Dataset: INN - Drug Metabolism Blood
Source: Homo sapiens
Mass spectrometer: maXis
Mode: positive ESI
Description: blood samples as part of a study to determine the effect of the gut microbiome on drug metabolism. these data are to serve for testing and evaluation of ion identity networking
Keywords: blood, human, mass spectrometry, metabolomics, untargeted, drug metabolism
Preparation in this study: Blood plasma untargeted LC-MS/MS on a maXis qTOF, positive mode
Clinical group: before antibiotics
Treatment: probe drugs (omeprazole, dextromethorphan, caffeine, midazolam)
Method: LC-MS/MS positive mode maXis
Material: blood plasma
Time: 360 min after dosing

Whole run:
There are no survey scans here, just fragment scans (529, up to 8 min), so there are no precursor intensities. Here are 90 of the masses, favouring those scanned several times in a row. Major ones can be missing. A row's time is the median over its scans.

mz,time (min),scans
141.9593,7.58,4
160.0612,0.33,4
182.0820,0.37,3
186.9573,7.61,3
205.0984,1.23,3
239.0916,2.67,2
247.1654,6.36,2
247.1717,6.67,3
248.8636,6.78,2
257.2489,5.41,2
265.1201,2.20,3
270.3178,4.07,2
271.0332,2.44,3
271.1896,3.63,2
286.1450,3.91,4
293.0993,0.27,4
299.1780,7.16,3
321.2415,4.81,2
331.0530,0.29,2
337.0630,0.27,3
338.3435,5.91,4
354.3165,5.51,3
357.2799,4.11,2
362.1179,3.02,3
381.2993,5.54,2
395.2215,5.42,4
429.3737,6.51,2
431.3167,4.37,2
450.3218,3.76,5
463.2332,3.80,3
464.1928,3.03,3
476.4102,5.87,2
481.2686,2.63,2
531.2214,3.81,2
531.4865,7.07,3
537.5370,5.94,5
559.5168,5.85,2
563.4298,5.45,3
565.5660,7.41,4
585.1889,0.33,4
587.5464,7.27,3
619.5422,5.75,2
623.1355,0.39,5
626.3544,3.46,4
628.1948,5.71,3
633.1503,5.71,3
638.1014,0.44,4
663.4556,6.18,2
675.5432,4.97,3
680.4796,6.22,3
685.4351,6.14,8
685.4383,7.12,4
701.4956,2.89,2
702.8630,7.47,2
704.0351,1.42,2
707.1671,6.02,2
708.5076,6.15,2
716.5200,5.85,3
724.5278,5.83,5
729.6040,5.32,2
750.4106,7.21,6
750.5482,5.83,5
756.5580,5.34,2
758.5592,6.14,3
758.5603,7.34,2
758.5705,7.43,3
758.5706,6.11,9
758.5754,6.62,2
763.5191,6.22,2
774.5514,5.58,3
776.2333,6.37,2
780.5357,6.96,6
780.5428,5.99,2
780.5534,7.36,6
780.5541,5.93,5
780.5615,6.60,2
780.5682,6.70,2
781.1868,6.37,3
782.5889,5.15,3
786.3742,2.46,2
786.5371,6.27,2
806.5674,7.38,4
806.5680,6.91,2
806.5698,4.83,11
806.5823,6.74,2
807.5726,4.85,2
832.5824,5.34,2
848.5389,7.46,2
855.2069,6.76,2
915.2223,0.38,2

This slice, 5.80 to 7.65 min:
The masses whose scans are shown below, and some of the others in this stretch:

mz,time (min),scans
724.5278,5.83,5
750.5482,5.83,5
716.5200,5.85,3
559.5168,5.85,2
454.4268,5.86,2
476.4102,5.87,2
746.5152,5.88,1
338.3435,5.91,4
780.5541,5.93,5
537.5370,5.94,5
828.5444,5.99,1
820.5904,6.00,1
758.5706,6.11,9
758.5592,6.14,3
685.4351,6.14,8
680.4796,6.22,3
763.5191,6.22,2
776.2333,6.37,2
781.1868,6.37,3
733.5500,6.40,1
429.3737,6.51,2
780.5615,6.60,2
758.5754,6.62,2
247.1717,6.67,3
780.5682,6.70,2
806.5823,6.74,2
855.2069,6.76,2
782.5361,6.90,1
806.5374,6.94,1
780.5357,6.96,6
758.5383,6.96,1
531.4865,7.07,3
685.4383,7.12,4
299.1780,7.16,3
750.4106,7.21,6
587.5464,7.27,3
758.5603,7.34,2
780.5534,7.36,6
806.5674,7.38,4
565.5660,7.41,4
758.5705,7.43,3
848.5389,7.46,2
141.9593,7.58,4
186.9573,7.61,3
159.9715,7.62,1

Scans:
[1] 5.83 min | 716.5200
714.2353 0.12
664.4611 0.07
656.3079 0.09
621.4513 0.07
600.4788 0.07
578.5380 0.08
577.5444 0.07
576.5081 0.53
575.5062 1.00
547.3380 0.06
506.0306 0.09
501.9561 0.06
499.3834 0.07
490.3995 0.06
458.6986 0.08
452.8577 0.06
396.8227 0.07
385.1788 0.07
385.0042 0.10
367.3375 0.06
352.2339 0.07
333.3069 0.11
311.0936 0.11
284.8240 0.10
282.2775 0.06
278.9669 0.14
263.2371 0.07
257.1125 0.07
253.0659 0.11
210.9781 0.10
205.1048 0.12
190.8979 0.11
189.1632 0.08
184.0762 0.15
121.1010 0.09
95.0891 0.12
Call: Losses from the precursor: C2H8NO4P to 575.5062. Assigned ions: 576.5081 C33H71NO4P+, 575.5062 C37H67O4+, 205.1048 C9H17O5+, 189.1632 C14H21+, 184.0762 C12H10NO+, 121.1010 C9H13+. Best ion formula, uncertain: C39H75NO8P+.

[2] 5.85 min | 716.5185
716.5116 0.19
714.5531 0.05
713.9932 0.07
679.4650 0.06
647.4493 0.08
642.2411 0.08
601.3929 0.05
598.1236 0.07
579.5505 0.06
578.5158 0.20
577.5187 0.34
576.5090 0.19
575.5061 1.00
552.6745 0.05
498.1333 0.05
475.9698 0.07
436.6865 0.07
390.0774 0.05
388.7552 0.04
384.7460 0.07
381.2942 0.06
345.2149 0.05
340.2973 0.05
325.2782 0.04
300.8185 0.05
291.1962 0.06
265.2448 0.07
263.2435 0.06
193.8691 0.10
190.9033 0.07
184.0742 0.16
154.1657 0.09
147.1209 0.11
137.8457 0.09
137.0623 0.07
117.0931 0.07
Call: Assigned product ions: 578.5158 C36H68NO4+, 577.5187 C37H69O4+, 575.5061 C37H67O4+, 291.1962 C18H27O3+. Best ion formula, uncertain: C39H75NO8P+. Class: Glycerophospholipids.

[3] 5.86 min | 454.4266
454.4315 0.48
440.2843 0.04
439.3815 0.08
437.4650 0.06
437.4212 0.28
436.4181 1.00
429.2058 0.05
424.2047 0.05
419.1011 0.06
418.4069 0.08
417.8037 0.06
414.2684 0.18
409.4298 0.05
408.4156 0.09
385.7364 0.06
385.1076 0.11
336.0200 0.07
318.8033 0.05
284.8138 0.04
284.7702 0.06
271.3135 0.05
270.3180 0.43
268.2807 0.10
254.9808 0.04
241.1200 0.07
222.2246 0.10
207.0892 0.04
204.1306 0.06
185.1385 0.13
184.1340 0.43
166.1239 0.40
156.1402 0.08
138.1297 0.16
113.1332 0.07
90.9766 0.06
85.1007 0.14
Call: Losses from the precursor: H2O to 436.4181. Assigned product ions: 436.4181 C28H54NO2+, 184.1340 C10H18NO2+. [M+H]+ of C28H55NO3; a weak lead is 10-(octadecylamino)-10-oxodecanoic acid, CCCCCCCCCCCCCCCCCCNC(=O)CCCCCCCCC(=O)O or something close to it. Class: Fatty Acyls.

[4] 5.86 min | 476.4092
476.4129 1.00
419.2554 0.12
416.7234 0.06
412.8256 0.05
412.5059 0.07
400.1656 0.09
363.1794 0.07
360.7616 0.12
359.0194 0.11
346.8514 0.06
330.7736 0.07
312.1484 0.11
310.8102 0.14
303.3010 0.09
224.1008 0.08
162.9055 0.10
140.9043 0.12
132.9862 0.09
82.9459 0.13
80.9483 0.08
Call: Comes out with scan 3, and together they fit one molecule, C28H55NO3, as [M+H]+ there and [M+Na]+ here. The ion is then C28H55NNaO3+.

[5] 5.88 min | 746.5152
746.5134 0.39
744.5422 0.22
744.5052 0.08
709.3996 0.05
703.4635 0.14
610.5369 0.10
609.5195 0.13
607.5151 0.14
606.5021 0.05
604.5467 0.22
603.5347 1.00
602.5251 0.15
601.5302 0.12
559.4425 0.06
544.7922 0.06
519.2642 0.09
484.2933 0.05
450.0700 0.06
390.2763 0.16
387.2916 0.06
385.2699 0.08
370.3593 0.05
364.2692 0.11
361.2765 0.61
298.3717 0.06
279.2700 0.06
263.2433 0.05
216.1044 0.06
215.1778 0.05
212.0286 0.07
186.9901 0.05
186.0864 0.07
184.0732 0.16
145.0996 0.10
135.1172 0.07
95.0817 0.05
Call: Best ion formula, uncertain: C43H73NO7P+. This scan alone may not settle the call.

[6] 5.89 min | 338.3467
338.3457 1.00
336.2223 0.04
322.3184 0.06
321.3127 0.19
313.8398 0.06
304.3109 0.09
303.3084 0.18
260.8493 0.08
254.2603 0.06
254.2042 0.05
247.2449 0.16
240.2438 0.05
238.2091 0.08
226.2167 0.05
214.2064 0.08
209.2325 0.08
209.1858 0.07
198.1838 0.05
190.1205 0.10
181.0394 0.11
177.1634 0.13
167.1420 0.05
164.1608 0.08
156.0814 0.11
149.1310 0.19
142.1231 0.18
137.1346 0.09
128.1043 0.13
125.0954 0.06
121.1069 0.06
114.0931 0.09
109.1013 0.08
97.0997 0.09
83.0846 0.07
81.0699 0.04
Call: Losses from the precursor: H2O + NH3 to 303.3084. Fragments with one fitting formula: 114.0931 C6H12NO+, 97.0997 C7H13+, 83.0846 C6H11+.

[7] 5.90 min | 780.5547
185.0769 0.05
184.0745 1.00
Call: Likely formula C44H78NO8P ([M+H]+, ion C44H79NO8P+). Class: Glycerophospholipids. This scan alone may not settle the call.

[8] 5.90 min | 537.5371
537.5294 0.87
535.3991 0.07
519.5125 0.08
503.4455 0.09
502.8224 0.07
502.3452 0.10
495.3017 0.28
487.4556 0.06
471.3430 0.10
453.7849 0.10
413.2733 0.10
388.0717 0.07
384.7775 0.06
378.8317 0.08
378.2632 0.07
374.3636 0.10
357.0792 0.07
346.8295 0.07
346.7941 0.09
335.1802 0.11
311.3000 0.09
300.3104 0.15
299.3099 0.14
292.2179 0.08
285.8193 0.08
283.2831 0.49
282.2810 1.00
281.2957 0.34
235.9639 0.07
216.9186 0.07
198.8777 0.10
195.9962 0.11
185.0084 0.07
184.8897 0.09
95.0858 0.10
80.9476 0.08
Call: [M+H]+ of C34H68N2O2; a weak lead is N-[2-(hexadecanoylamino)ethyl]hexadecanamide, CCCCCCCCCCCCCCCC(=O)NCCNC(=O)CCCCCCCCCCCCCCC or something close to it. This scan alone may not settle the call.

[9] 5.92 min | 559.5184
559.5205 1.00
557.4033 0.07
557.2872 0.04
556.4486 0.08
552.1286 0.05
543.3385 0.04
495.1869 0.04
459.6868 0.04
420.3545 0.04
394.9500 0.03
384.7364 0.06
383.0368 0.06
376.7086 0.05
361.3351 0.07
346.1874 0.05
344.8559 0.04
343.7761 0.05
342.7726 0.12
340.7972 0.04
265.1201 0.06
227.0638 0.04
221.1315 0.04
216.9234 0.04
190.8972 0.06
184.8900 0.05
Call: Best ion formula, uncertain: C34H68N2NaO2+. Another ion of the same compound would help confirm this.

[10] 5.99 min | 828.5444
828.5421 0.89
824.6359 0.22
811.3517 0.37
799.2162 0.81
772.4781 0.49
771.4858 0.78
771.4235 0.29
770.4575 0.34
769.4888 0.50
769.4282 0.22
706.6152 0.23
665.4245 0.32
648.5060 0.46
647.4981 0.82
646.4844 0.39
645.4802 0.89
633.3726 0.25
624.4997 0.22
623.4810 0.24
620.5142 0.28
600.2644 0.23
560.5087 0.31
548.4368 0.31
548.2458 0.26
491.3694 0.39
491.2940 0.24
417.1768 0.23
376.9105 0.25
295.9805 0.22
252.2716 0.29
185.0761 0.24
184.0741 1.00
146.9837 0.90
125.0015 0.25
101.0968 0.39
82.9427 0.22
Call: Losses from the precursor: C4H8 to 772.4781. Best ion formula, uncertain: C46H80NNaO8P+. Another ion of the same compound would help confirm this.

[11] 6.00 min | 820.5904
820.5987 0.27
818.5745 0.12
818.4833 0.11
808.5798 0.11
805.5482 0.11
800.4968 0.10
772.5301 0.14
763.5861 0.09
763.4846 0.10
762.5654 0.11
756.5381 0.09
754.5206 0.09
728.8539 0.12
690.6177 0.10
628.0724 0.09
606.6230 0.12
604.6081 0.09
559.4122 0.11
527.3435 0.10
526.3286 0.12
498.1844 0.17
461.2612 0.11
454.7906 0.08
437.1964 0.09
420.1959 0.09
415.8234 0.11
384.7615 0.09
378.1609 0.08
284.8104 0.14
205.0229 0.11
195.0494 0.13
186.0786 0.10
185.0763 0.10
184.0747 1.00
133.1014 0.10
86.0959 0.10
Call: Best ion formula, uncertain: C47H83NO8P+.

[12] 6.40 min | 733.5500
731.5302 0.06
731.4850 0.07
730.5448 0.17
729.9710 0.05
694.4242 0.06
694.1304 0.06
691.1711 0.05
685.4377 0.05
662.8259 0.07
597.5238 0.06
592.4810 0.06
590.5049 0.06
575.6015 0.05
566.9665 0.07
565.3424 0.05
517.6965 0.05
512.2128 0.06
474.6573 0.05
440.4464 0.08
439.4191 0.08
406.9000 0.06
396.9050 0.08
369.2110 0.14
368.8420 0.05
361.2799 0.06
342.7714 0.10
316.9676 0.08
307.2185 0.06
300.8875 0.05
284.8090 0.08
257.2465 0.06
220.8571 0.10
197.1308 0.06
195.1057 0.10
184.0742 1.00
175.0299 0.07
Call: Fragments: 440.4464 C28H58NO2+, 257.2465 C16H33O2+. Best ion formula, uncertain: C39H78N2O8P+.

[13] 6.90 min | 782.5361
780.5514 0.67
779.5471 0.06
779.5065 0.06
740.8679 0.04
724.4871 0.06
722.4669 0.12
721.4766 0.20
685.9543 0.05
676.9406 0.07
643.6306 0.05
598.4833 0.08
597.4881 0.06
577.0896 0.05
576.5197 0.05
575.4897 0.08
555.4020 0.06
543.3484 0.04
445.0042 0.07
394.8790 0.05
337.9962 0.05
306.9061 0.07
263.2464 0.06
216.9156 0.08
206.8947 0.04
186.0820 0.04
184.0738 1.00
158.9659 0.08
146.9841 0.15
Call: Best ion formula, uncertain: C43H77NO9P+.

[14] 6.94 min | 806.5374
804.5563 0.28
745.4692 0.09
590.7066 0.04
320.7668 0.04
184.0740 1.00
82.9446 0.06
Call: Best ion formula, uncertain: C45H77NO9P+.

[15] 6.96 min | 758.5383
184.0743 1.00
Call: Tentative formulas, best first: C41H77NO9P+ 0.18.

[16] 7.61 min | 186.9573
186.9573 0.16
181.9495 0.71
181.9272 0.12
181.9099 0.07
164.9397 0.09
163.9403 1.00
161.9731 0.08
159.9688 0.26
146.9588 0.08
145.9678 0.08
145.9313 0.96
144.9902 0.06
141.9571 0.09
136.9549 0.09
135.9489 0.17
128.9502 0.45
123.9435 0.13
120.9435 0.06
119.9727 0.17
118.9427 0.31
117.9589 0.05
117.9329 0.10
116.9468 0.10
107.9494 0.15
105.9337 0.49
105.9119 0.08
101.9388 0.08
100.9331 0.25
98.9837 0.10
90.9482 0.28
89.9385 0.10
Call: Reads as inorganic or metal-containing ion.

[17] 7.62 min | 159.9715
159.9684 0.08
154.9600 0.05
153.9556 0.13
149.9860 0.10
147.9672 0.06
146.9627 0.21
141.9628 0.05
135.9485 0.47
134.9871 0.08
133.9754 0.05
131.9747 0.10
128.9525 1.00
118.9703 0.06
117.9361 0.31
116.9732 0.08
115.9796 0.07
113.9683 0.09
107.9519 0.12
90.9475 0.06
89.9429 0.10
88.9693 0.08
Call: Reads as inorganic or metal-containing ion.

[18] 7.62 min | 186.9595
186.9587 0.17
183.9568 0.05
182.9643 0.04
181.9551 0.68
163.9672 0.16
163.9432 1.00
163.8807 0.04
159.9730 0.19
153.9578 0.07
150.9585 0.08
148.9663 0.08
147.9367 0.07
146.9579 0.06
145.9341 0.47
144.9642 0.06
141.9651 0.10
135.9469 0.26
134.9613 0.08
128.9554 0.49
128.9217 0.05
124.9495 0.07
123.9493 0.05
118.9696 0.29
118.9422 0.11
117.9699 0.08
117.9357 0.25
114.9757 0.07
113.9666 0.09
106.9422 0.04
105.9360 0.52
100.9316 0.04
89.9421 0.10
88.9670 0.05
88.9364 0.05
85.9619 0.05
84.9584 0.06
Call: Reads as inorganic or metal-containing ion.

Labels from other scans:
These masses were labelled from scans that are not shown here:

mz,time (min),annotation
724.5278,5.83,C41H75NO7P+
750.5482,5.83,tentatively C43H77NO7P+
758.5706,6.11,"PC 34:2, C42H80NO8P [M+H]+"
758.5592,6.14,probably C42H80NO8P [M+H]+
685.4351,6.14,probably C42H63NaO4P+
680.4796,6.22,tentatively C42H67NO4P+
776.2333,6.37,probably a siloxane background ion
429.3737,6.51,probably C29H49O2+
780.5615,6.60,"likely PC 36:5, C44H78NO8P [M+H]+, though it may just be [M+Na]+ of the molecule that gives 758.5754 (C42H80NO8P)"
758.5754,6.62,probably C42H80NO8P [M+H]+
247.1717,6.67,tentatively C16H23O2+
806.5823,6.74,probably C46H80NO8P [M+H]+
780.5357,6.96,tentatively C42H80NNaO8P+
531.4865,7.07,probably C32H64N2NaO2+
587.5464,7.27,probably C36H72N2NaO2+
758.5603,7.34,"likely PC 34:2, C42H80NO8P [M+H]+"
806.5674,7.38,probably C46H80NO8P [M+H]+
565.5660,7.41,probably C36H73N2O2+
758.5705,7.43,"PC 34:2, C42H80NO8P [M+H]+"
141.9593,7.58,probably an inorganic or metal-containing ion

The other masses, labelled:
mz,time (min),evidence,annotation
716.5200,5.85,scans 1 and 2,tentatively C39H75NO8P+
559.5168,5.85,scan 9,tentatively C34H68N2NaO2+
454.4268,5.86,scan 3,"tentatively 10-(octadecylamino)-10-oxodecanoic acid or an isomer, C28H55NO3 [M+H]+, usually a lab contaminant"
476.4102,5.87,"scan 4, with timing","probably [M+Na]+ of the molecule that gives 454.4268 (tentatively 10-(octadecylamino)-10-oxodecanoic acid or an isomer), usually a lab contaminant"
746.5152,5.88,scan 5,tentatively C43H73NO7P+
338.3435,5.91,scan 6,unlabelled
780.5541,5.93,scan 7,probably C44H78NO8P [M+H]+
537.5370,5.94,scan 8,"tentatively N-[2-(hexadecanoylamino)ethyl]hexadecanamide or an isomer, C34H68N2O2 [M+H]+, usually a lab contaminant"
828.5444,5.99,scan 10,tentatively C46H80NNaO8P+
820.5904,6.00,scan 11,tentatively C47H83NO8P+
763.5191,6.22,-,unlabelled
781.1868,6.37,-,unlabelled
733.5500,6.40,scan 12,tentatively C39H78N2O8P+
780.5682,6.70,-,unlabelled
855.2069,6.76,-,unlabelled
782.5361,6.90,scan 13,tentatively C43H77NO9P+
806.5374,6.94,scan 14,tentatively C45H77NO9P+
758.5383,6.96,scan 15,unlabelled
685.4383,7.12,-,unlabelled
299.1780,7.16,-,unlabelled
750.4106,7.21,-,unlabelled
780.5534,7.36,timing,probably [M+Na]+ of the molecule that gives 758.5705 (PC 34:2)
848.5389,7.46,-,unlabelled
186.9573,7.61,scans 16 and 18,probably an inorganic or metal-containing ion
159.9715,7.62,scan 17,probably an inorganic or metal-containing ion

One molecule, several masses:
- At 5.86 min, 2 masses probably come from one molecule, tentatively 10-(octadecylamino)-10-oxodecanoic acid or an isomer (C28H55NO3), usually a lab contaminant: 454.4268 [M+H]+ and 476.4102 [M+Na]+.
- At 7.43 min, 2 masses probably come from one molecule, PC 34:2 (C42H80NO8P): 758.5705 [M+H]+ and 780.5534 [M+Na]+.